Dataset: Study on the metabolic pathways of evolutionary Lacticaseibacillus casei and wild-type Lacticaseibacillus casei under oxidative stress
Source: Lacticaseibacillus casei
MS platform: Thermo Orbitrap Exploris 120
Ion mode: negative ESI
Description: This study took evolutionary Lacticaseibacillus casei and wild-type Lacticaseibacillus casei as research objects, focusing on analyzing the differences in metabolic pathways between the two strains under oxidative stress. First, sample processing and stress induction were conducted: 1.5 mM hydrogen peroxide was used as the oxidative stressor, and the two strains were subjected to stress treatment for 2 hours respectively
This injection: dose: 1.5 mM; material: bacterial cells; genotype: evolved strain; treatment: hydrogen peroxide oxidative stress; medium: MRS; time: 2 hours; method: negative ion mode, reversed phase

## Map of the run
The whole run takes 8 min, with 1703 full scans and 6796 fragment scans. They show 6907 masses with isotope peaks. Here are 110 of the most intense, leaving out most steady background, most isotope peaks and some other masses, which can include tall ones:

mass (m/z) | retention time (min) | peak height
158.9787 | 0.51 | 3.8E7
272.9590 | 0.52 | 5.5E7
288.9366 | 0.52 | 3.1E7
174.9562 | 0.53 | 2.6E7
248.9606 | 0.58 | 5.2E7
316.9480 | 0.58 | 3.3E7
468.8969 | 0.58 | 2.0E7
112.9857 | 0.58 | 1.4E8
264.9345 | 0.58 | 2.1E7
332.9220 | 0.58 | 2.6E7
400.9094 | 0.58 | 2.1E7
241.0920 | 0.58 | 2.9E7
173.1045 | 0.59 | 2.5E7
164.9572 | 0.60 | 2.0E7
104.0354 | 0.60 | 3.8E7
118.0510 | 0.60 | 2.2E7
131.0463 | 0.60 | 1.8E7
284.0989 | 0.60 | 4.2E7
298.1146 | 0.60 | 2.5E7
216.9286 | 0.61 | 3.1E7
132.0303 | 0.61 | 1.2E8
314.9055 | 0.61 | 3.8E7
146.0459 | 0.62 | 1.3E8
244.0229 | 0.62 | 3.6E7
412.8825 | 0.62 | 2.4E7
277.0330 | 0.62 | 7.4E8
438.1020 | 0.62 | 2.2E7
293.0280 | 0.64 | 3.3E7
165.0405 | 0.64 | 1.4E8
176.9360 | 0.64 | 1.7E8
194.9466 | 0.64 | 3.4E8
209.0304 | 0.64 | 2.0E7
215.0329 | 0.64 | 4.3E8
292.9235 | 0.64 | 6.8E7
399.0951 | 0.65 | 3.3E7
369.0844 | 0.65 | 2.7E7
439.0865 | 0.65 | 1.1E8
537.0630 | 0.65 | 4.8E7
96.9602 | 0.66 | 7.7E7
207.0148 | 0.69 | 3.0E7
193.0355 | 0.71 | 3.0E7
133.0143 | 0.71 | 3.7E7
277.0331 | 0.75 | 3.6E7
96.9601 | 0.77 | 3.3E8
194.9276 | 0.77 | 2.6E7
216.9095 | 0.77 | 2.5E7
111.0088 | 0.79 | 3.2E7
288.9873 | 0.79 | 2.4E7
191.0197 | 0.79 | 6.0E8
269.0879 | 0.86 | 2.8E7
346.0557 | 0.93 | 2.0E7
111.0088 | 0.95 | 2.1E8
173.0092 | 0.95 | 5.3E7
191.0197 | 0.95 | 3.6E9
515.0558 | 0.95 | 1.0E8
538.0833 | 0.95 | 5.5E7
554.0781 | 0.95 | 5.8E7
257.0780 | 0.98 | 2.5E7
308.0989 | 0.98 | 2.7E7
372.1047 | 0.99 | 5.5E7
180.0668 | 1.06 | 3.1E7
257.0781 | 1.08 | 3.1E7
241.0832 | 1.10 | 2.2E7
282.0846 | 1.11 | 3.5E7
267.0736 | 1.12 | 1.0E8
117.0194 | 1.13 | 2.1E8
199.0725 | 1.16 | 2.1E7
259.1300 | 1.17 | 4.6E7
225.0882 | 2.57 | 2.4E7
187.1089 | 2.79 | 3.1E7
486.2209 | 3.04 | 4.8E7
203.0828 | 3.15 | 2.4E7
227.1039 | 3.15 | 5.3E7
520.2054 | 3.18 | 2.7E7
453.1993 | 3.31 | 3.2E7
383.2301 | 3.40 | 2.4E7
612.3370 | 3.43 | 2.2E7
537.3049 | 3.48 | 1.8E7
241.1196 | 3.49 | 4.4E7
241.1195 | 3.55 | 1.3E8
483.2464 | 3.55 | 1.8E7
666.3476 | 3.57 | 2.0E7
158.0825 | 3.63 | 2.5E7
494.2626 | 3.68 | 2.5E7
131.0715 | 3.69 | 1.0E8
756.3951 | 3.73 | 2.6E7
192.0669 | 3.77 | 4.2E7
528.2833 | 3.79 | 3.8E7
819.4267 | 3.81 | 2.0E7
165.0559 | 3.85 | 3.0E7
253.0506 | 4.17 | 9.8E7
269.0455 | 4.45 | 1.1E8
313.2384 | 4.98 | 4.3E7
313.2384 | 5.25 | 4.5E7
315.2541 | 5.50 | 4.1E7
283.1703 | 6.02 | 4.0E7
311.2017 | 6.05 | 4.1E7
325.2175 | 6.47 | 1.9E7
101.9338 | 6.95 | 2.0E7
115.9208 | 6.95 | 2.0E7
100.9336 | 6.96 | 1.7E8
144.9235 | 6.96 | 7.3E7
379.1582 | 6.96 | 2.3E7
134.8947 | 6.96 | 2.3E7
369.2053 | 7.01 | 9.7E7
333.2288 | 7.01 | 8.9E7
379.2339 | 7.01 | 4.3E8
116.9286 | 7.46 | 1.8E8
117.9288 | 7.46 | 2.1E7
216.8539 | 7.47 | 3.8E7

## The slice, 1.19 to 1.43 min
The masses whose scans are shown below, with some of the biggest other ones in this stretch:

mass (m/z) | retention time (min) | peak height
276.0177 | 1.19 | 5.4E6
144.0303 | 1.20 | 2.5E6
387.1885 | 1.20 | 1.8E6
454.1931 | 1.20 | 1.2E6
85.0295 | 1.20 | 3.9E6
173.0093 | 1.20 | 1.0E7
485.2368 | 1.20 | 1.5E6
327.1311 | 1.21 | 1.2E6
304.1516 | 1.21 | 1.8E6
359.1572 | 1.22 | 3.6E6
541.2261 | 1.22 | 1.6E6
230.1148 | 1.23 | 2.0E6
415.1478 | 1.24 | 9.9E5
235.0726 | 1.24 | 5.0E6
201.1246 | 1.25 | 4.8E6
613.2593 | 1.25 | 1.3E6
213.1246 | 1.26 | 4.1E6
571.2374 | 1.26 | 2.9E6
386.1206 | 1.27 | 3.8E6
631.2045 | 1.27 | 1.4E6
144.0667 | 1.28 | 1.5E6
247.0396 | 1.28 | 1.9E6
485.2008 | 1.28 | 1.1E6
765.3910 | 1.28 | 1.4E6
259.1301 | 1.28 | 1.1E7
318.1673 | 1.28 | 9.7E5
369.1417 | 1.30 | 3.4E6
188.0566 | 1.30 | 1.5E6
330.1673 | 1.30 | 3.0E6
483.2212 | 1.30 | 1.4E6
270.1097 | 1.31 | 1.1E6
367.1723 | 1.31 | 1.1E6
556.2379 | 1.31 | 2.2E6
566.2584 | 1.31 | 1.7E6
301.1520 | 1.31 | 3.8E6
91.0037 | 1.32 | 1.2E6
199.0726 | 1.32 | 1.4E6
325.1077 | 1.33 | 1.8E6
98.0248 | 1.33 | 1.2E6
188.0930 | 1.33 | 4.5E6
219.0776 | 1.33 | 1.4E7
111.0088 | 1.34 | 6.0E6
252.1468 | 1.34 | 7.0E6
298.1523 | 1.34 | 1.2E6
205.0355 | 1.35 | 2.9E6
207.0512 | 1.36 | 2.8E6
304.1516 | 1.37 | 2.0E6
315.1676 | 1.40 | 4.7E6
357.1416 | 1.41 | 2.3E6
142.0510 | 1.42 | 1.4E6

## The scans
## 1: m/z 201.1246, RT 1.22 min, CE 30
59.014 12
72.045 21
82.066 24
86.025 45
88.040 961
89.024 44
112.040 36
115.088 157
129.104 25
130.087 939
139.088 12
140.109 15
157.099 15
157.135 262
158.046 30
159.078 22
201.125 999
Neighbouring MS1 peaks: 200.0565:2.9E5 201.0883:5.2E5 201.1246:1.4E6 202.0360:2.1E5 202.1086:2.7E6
Ion C9H17N2O3-, likely [M-H]- of C9H18N2O3; structure open. (p = 0.99).
Assigned peaks: 201.125 = C9H17N2O3- precursor | 157.135 = C8H17N2O- (CO2 lost) | 130.087 = C6H12NO2- (C3H5NO lost) | 115.088 = C5H11N2O- (C4H6O2 lost) | 89.024 = C3H5O3- | 88.040 = C3H6NO2- | 86.025 = C3H4NO2-

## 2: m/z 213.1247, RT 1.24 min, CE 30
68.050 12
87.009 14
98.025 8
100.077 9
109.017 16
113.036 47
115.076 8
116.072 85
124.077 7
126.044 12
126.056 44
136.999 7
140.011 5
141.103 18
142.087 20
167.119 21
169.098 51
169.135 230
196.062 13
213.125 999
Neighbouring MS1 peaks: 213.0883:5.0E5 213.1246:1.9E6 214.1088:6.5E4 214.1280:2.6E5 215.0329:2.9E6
Composition C10H17N2O3-; not identified further. (p = 1.00). Likely class: Carboxylic acids and derivatives.
Assigned peaks: 213.125 = C10H17N2O3- precursor | 169.135 = C9H17N2O- (CO2 lost) | 169.098 = C8H13N2O2- (C2H4O lost) | 167.119 = C9H15N2O- (CH2O2 lost) | 142.087 = C7H12NO2- (C3H5NO lost) | 141.103 = C7H13N2O- (C3H4O2 lost) | 126.056 = C6H8NO2- (C4H9NO lost) | 116.072 = C5H10NO2- (C5H7NO lost) | 113.036 = C4H5N2O2- | 87.009 = C3H3O3- | 68.050 = C4H6N-

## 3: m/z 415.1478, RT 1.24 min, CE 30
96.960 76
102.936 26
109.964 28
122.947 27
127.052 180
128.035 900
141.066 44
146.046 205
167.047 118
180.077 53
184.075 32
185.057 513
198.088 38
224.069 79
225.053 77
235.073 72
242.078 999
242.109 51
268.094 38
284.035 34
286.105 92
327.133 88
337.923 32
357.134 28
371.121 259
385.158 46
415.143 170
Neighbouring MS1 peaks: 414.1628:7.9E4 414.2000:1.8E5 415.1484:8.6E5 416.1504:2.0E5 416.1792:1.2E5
Composition C16H23N4O9-; not identified further. (p = 1.00).
Assigned peaks: 415.143 = C16H23N4O9- precursor | 371.121 = C14H19N4O8- (C2H4O lost) | 286.105 = C11H16N3O6- | 242.078 = C9H12N3O5- | 235.073 = C11H11N2O4- | 224.069 = C9H10N3O4- | 185.057 = C7H9N2O4- | 180.077 = C8H10N3O2- | 167.047 = C7H7N2O3- | 146.046 = C5H8NO4- | 141.066 = C6H9N2O2- | 128.035 = C5H6NO3- | 127.052 = C5H7N2O2-

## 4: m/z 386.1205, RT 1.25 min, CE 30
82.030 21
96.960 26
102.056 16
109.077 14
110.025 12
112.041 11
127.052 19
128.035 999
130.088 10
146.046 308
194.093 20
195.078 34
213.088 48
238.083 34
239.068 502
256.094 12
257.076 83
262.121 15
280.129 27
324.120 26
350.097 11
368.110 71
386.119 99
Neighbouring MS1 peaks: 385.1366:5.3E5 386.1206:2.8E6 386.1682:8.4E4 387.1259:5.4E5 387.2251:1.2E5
Composition C15H20N3O9-; not identified further. (p = 0.99).
Assigned peaks: 386.119 = C15H20N3O9- precursor | 368.110 = C15H18N3O8- (H2O lost) | 239.068 = C10H11N2O5- | 213.088 = C9H13N2O4- | 146.046 = C5H8NO4- | 128.035 = C5H6NO3-

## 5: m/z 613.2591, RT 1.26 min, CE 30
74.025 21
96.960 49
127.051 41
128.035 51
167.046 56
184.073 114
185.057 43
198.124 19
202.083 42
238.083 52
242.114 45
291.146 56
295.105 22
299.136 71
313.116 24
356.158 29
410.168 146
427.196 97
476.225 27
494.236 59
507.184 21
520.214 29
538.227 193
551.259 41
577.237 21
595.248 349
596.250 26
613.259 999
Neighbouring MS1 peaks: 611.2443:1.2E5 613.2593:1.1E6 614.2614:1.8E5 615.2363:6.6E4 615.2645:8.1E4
Ion C24H37N8O11-, likely [M-H]- of C24H38N8O11; structure open. (p = 0.98).
Assigned peaks: 613.259 = C24H37N8O11- precursor | 595.248 = C24H35N8O10- (H2O lost) | 577.237 = C24H33N8O9- (2 H2O lost) | 551.259 = C23H35N8O8- (CH2O3 lost) | 538.227 = C22H32N7O9- (C2H5NO2 lost) | 507.184 = C21H27N6O9- | 427.196 = C17H27N6O7- | 356.158 = C14H22N5O6- | 299.136 = C12H19N4O5- | 295.105 = C12H15N4O5- | 242.114 = C10H16N3O4- | 238.083 = C10H12N3O4- | 202.083 = C7H12N3O4- | 198.124 = C9H16N3O2- | 185.057 = C7H9N2O4- | 184.073 = C7H10N3O3- | 167.046 = C7H7N2O3- | 128.035 = C5H6NO3- | 127.051 = C5H7N2O2- | 74.025 = C2H4NO2-

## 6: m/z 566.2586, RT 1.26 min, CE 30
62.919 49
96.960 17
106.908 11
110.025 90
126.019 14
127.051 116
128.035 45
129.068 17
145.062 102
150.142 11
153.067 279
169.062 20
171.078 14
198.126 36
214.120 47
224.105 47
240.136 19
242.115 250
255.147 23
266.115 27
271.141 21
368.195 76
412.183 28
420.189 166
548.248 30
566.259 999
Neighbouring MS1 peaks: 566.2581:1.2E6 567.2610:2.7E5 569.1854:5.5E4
Ion C24H36N7O9-, likely [M-H]- of C24H37N7O9; structure open. (p = 0.97).
Assigned peaks: 566.259 = C24H36N7O9- precursor | 548.248 = C24H34N7O8- (H2O lost) | 420.189 = C19H26N5O6- | 412.183 = C17H26N5O7- | 368.195 = C16H26N5O5- | 271.141 = C11H19N4O4- | 255.147 = C11H19N4O3- | 242.115 = C10H16N3O4- | 224.105 = C10H14N3O3- | 214.120 = C9H16N3O3- | 198.126 = C9H16N3O2- | 171.078 = C7H11N2O3- | 169.062 = C7H9N2O3- | 153.067 = C7H9N2O2- | 145.062 = C5H9N2O3- | 129.068 = C5H9N2O2- | 128.035 = C5H6NO3- | 127.051 = C5H7N2O2- | 126.019 = C5H4NO3- | 110.025 = C5H4NO2-

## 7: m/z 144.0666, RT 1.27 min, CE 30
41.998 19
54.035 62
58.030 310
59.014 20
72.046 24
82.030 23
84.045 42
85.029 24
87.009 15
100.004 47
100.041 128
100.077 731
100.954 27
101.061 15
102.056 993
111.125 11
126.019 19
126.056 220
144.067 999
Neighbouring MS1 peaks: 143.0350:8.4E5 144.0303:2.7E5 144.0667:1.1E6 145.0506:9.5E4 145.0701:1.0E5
Putatively 4-acetamidobutanoate (C6H11NO3, [M-H]-): CC(=O)NCCCC(=O)O.
Assigned peaks: 144.067 = C6H10NO3- precursor | 126.056 = C6H8NO2- (H2O lost) | 102.056 = C4H8NO2- (C2H2O lost) | 100.077 = C5H10NO- (CO2 lost) | 84.045 = C4H6NO- from *CCNC(C)=O | 58.030 = C2H4NO- (C4H6O2 lost) | 54.035 = C3H4N- (C3H6O3 lost) | 41.998 = CNO- cyanate

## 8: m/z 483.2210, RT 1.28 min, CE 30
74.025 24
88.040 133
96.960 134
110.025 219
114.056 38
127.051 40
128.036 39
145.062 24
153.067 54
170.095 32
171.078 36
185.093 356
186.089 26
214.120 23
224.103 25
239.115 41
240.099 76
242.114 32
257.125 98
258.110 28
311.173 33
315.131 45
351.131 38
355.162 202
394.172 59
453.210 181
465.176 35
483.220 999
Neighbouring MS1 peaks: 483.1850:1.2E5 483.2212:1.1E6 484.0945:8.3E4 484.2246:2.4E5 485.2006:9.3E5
Ion C20H31N6O8-, likely [M-H]- of C20H32N6O8; structure open. (p = 0.98).
Assigned peaks: 483.220 = C20H31N6O8- precursor | 453.210 = C19H29N6O7- (CH2O lost) | 394.172 = C17H24N5O6- (C3H7NO2 lost) | 355.162 = C15H23N4O6- | 351.131 = C15H19N4O6- | 315.131 = C12H19N4O6- | 311.173 = C14H23N4O4- | 258.110 = C10H16N3O5- | 257.125 = C9H21O8- | 242.114 = C10H16N3O4- | 240.099 = C10H14N3O4- | 239.115 = C10H15N4O3- | 224.103 = C10H14N3O3- | 214.120 = C9H16N3O3- | 186.089 = C7H12N3O3- | 185.093 = C8H13N2O3- | 171.078 = C7H11N2O3- | 153.067 = C7H9N2O2- | 145.062 = C5H9N2O3- | 128.036 = C5H6NO3- | 127.051 = C5H7N2O2- | 114.056 = C5H8NO2- | 110.025 = C5H4NO2- | 88.040 = C3H6NO2- | 74.025 = C2H4NO2-

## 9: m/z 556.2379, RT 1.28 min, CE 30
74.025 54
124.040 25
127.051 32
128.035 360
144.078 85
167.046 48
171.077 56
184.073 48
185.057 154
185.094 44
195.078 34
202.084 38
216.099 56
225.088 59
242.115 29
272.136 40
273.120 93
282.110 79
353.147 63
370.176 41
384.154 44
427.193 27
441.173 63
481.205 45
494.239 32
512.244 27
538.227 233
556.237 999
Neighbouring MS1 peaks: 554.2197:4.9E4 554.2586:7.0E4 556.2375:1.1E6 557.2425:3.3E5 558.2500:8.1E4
Composition C22H34N7O10-; not identified further. (p = 0.90).
Assigned peaks: 556.237 = C22H34N7O10- precursor | 538.227 = C22H32N7O9- (H2O lost) | 481.205 = C20H29N6O8- (C2H5NO2 lost) | 441.173 = C17H25N6O8- | 384.154 = C17H24N2O8-• | 370.176 = C18H22N6O3-• | 353.147 = C15H21N4O6- | 282.110 = C12H16N3O5- | 272.136 = C10H18N5O4- | 242.115 = C10H16N3O4- | 225.088 = C10H13N2O4- | 216.099 = C8H14N3O4- | 195.078 = C9H11N2O3- | 185.094 = C8H13N2O3- | 185.057 = C7H9N2O4- | 184.073 = C7H10N3O3- | 171.077 = C7H11N2O3- | 167.046 = C7H7N2O3- | 144.078 = C5H10N3O2- | 128.035 = C5H6NO3- | 127.051 = C5H7N2O2- | 124.040 = C6H6NO2- | 74.025 = C2H4NO2-

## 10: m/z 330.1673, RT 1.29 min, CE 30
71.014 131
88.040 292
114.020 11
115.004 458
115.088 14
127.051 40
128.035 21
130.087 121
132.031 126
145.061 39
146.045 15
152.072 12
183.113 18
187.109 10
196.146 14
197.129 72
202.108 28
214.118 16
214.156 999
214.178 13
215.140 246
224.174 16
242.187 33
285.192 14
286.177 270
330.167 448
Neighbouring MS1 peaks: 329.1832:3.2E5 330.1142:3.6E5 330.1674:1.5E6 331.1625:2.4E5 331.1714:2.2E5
Composition C14H24N3O6-; not identified further. (p = 1.00).
Assigned peaks: 330.167 = C14H24N3O6- precursor | 286.177 = C13H24N3O4- (CO2 lost) | 215.140 = C10H19N2O3- | 214.156 = C10H20N3O2- | 197.129 = C10H17N2O2- | 132.031 = C4H6NO4- | 130.087 = C6H12NO2- | 115.004 = C4H3O4- | 88.040 = C3H6NO2- | 71.014 = C3H3O2-

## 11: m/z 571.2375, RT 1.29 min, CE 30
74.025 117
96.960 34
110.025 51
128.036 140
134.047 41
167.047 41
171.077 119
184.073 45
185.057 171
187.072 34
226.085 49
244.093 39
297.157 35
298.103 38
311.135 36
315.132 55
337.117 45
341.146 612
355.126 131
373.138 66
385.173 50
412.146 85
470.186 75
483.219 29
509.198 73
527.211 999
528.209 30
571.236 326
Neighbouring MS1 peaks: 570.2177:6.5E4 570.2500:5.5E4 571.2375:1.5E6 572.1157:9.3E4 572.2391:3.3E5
Ion C23H35N6O11-, likely [M-H]- of C23H36N6O11; structure open. (p = 0.99).
Assigned peaks: 571.236 = C23H35N6O11- precursor | 527.211 = C21H31N6O10- (C2H4O lost) | 385.173 = C16H25N4O7- | 355.126 = C14H19N4O7- | 315.132 = C12H19N4O6- | 185.057 = C7H9N2O4- | 184.073 = C7H10N3O3- | 171.077 = C7H11N2O3- | 167.047 = C7H7N2O3- | 134.047 = C5H4N5- | 128.036 = C5H6NO3- | 110.025 = C5H4NO2- | 74.025 = C2H4NO2-

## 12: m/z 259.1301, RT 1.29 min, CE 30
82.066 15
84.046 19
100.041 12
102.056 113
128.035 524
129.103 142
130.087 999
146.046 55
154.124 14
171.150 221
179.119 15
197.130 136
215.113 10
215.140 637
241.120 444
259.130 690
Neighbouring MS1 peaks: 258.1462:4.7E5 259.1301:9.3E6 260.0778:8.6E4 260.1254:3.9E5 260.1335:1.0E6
Composition C11H19N2O5-; not identified further. (p = 1.00).
Assigned peaks: 259.130 = C11H19N2O5- precursor | 241.120 = C11H17N2O4- (H2O lost) | 215.140 = C10H19N2O3- (CO2 lost) | 197.130 = C10H17N2O2- (CH2O3 lost) | 171.150 = C9H19N2O- (C2O4 lost) | 146.046 = C5H8NO4- | 130.087 = C6H12NO2- | 129.103 = C6H13N2O- | 128.035 = C5H6NO3- | 102.056 = C4H8NO2-

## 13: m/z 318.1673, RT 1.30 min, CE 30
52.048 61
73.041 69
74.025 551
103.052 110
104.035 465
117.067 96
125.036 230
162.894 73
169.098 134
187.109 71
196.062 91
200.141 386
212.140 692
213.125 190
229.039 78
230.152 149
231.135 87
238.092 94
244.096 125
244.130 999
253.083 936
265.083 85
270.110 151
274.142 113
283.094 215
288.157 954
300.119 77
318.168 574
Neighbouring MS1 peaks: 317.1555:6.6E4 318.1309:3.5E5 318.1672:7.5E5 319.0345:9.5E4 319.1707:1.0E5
Composition C13H24N3O6-; not identified further. (p = 0.99).
Assigned peaks: 318.168 = C13H24N3O6- precursor | 288.157 = C12H22N3O5- (CH2O lost) | 270.110 = C11H16N3O5- | 244.130 = C10H18N3O4- (C3H6O2 lost) | 244.096 = C11H16O6-• | 231.135 = C10H19N2O4- (C3H5NO2 lost) | 230.152 = C10H20N3O3- (C3H4O3 lost) | 213.125 = C10H17N2O3- | 212.140 = C10H18N3O2- | 200.141 = C9H18N3O2- | 187.109 = C8H15N2O3- | 169.098 = C8H13N2O2- | 125.036 = C5H5N2O2- | 117.067 = C4H9N2O2- | 104.035 = C3H6NO3- | 103.052 = C3H7N2O2- | 74.025 = C2H4NO2- | 73.041 = C2H5N2O-

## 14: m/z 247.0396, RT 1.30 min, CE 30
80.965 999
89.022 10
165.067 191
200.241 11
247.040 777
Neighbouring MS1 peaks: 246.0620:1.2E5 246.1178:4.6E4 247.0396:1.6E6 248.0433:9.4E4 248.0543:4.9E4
Ion C8H11N2O5S-, likely [M-H]- of C8H12N2O5S; structure open. (p = 0.89).
Assigned peaks: 247.040 = C8H11N2O5S- precursor | 165.067 = C8H9N2O2- (H2O3S lost) | 80.965 = HO3S-

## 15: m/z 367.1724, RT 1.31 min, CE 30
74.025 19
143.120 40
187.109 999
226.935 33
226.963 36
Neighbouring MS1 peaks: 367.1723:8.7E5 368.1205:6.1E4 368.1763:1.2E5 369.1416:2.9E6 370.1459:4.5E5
Mass differences fit C6H12O6 to 187.109. Tentative formulas, best first: C14H27N2O9-, score 0.82. If C14H27N2O9-: fragments: 187.109 C8H15N2O3-, 143.120 C7H15N2O-.

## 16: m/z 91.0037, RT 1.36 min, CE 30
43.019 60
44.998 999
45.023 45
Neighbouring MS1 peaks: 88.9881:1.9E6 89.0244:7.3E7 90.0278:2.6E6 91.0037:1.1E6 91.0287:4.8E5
Composition C2H3O4-; not identified further. This ion alone may not settle the call. (p = 0.98).
Assigned peaks: 44.998 = CHO2- (CH2O2 lost)

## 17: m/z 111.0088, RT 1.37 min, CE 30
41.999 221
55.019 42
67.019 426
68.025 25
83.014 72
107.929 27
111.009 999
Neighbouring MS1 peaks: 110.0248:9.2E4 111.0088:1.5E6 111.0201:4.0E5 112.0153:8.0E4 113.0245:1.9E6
Ion C5H3O3-, likely [M-H]- of C5H4O3; structure open. (p = 0.98).
Structure candidates for C5H4O3 [M-H]-, most likely first: 5-hydroxyfuran-2-carbaldehyde, O=Cc1ccc(O)o1 (0.12) | 5-hydroxypyran-2-one, O=c1ccc(O)co1 (0.04) | 3-hydroxy-2H-pyran-2-one, O=c1occcc1O (0.04) | not listed (0.80)
Assigned peaks: 111.009 = C5H3O3- precursor | 83.014 = C4H3O2- (CO lost) | 67.019 = C4H3O- (CO2 lost) | 55.019 = C3H3O- (C2O2 lost)

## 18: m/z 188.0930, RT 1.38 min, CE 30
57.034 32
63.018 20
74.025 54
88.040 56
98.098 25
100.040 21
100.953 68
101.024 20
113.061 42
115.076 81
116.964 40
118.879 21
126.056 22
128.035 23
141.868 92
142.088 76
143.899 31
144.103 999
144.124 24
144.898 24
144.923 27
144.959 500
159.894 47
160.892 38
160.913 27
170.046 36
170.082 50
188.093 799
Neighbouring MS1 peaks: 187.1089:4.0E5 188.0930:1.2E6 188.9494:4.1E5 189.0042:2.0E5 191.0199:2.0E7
Composition C8H14NO4-; not identified further. (p = 1.00).
Assigned peaks: 188.093 = C8H14NO4- precursor | 170.082 = C8H12NO3- (H2O lost) | 144.103 = C7H14NO2- (CO2 lost) | 142.088 = C7H12NO2- (CH2O2 lost) | 115.076 = C6H11O2- (C2H3NO2 lost) | 113.061 = C6H9O2- (C2H5NO2 lost) | 88.040 = C3H6NO2- | 74.025 = C2H4NO2-

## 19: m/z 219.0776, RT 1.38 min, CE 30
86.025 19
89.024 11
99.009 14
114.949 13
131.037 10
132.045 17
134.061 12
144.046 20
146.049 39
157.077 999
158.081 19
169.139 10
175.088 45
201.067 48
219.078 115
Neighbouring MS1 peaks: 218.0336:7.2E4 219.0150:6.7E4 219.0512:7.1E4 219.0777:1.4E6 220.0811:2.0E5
Ion C11H11N2O3-, likely [M-H]- of C11H12N2O3; structure open. (p = 0.99).
Structure candidates for C11H12N2O3 [M-H]-, most likely first: O=C(O)C1CC2(O)c3ccccc3NC2N1 (0.30) | Oxindolylalanine, NC(CC1C(=O)Nc2ccccc21)C(=O)O (0.20) | O=C(O)C1CC2c3ccccc3NOC2N1 (0.06) | not listed (0.44)
Assigned peaks: 219.078 = C11H11N2O3- precursor | 201.067 = C11H9N2O2- (H2O lost) | 175.088 = C10H11N2O- (CO2 lost) | 157.077 = C10H9N2- (CH2O3 lost)

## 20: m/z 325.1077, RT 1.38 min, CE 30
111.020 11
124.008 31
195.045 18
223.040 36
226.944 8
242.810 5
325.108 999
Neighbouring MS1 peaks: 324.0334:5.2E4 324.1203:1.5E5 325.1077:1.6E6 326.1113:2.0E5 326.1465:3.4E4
Composition C11H21N2O7S-; not identified further. (p = 0.99).
Assigned peaks: 325.108 = C11H21N2O7S- precursor | 223.040 = C6H11N2O5S- | 195.045 = C5H11N2O4S- | 124.008 = C2H6NO3S- | 111.020 = C4H3N2O2-

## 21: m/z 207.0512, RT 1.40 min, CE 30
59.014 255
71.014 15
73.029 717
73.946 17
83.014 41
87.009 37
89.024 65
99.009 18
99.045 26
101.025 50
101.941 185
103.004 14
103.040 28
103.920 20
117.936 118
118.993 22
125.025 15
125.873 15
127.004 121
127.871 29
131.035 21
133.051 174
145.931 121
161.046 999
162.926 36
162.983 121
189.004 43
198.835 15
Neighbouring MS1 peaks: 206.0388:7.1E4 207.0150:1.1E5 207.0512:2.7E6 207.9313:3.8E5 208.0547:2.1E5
Composition C7H11O7-; not identified further. (p = 1.00).
Assigned peaks: 161.046 = C6H9O5- (CH2O2 lost) | 133.051 = C5H9O4- (C2H2O3 lost) | 127.004 = C5H3O4- | 101.025 = C4H5O3- | 89.024 = C3H5O3- | 83.014 = C4H3O2- | 73.029 = C3H5O2- | 59.014 = C2H3O2-

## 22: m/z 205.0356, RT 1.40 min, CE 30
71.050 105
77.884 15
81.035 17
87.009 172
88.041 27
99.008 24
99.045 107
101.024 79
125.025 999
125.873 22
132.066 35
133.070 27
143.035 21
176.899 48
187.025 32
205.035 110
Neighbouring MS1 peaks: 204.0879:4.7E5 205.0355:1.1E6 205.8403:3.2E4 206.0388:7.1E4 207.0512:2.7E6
Level 2: 2-methylcitrate | C7H10O7 | [M-H]- | CC(C(=O)O)C(O)(CC(=O)O)C(=O)O.
Assigned peaks: 205.035 = C7H9O7- precursor | 187.025 = C7H7O6- (H2O lost) | 143.035 = C6H7O4- (CH2O3 lost) | 125.025 = C6H5O3- (CH4O4 lost) | 101.024 = C4H5O3- | 99.045 = C5H7O2- | 87.009 = C3H3O3- | 81.035 = C5H5O- | 71.050 = C4H7O-

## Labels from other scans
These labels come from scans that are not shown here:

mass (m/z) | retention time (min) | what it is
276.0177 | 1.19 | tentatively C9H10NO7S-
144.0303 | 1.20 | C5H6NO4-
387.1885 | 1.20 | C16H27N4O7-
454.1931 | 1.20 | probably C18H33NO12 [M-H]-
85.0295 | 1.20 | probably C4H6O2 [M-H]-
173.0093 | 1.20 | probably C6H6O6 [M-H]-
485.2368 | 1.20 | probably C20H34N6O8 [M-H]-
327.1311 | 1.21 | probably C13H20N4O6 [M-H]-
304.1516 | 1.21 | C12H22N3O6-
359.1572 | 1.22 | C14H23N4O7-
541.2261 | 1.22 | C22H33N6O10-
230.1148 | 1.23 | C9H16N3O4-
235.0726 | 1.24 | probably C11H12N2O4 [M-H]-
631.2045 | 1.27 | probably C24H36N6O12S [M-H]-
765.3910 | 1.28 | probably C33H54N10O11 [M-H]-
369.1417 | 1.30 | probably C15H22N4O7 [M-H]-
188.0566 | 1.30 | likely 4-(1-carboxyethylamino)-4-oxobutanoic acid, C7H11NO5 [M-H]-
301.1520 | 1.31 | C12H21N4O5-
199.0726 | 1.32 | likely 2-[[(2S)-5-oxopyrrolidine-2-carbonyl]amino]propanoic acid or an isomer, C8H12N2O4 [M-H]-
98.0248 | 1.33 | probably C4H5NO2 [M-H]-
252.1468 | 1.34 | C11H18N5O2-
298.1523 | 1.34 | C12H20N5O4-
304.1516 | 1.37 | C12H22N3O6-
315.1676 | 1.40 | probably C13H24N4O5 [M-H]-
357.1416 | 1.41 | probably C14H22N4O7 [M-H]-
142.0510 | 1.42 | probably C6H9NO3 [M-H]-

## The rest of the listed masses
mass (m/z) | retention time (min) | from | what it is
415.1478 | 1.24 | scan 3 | C16H23N4O9-
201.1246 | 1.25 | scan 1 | probably C9H18N2O3 [M-H]-
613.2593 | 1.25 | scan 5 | probably C24H38N8O11 [M-H]-
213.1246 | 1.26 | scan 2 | C10H17N2O3-
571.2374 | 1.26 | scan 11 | probably C23H36N6O11 [M-H]-
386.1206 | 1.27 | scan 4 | C15H20N3O9-
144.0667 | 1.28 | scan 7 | putatively 4-acetamidobutanoate, C6H11NO3 [M-H]-
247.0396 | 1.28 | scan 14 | probably C8H12N2O5S [M-H]-
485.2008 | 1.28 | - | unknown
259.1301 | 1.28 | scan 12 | C11H19N2O5-
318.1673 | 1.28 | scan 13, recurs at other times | C13H24N3O6- (perhaps background, or a peak's tail)
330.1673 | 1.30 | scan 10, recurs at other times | C14H24N3O6- (perhaps background, or a peak's tail)
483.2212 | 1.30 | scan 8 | probably C20H32N6O8 [M-H]-
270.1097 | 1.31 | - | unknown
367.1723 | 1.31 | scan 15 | unknown
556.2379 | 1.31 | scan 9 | C22H34N7O10-
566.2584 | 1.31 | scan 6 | probably C24H37N7O9 [M-H]-
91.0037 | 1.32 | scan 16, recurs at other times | probably C2H3O4- (perhaps background, or a peak's tail)
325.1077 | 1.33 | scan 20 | C11H21N2O7S-
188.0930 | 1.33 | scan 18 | C8H14NO4-
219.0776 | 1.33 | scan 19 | probably C11H12N2O3 [M-H]-
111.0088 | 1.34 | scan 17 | probably C5H4O3 [M-H]-
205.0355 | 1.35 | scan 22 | putatively 2-methylcitrate, C7H10O7 [M-H]-
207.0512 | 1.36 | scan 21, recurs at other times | C7H11O7- (perhaps background, or a peak's tail)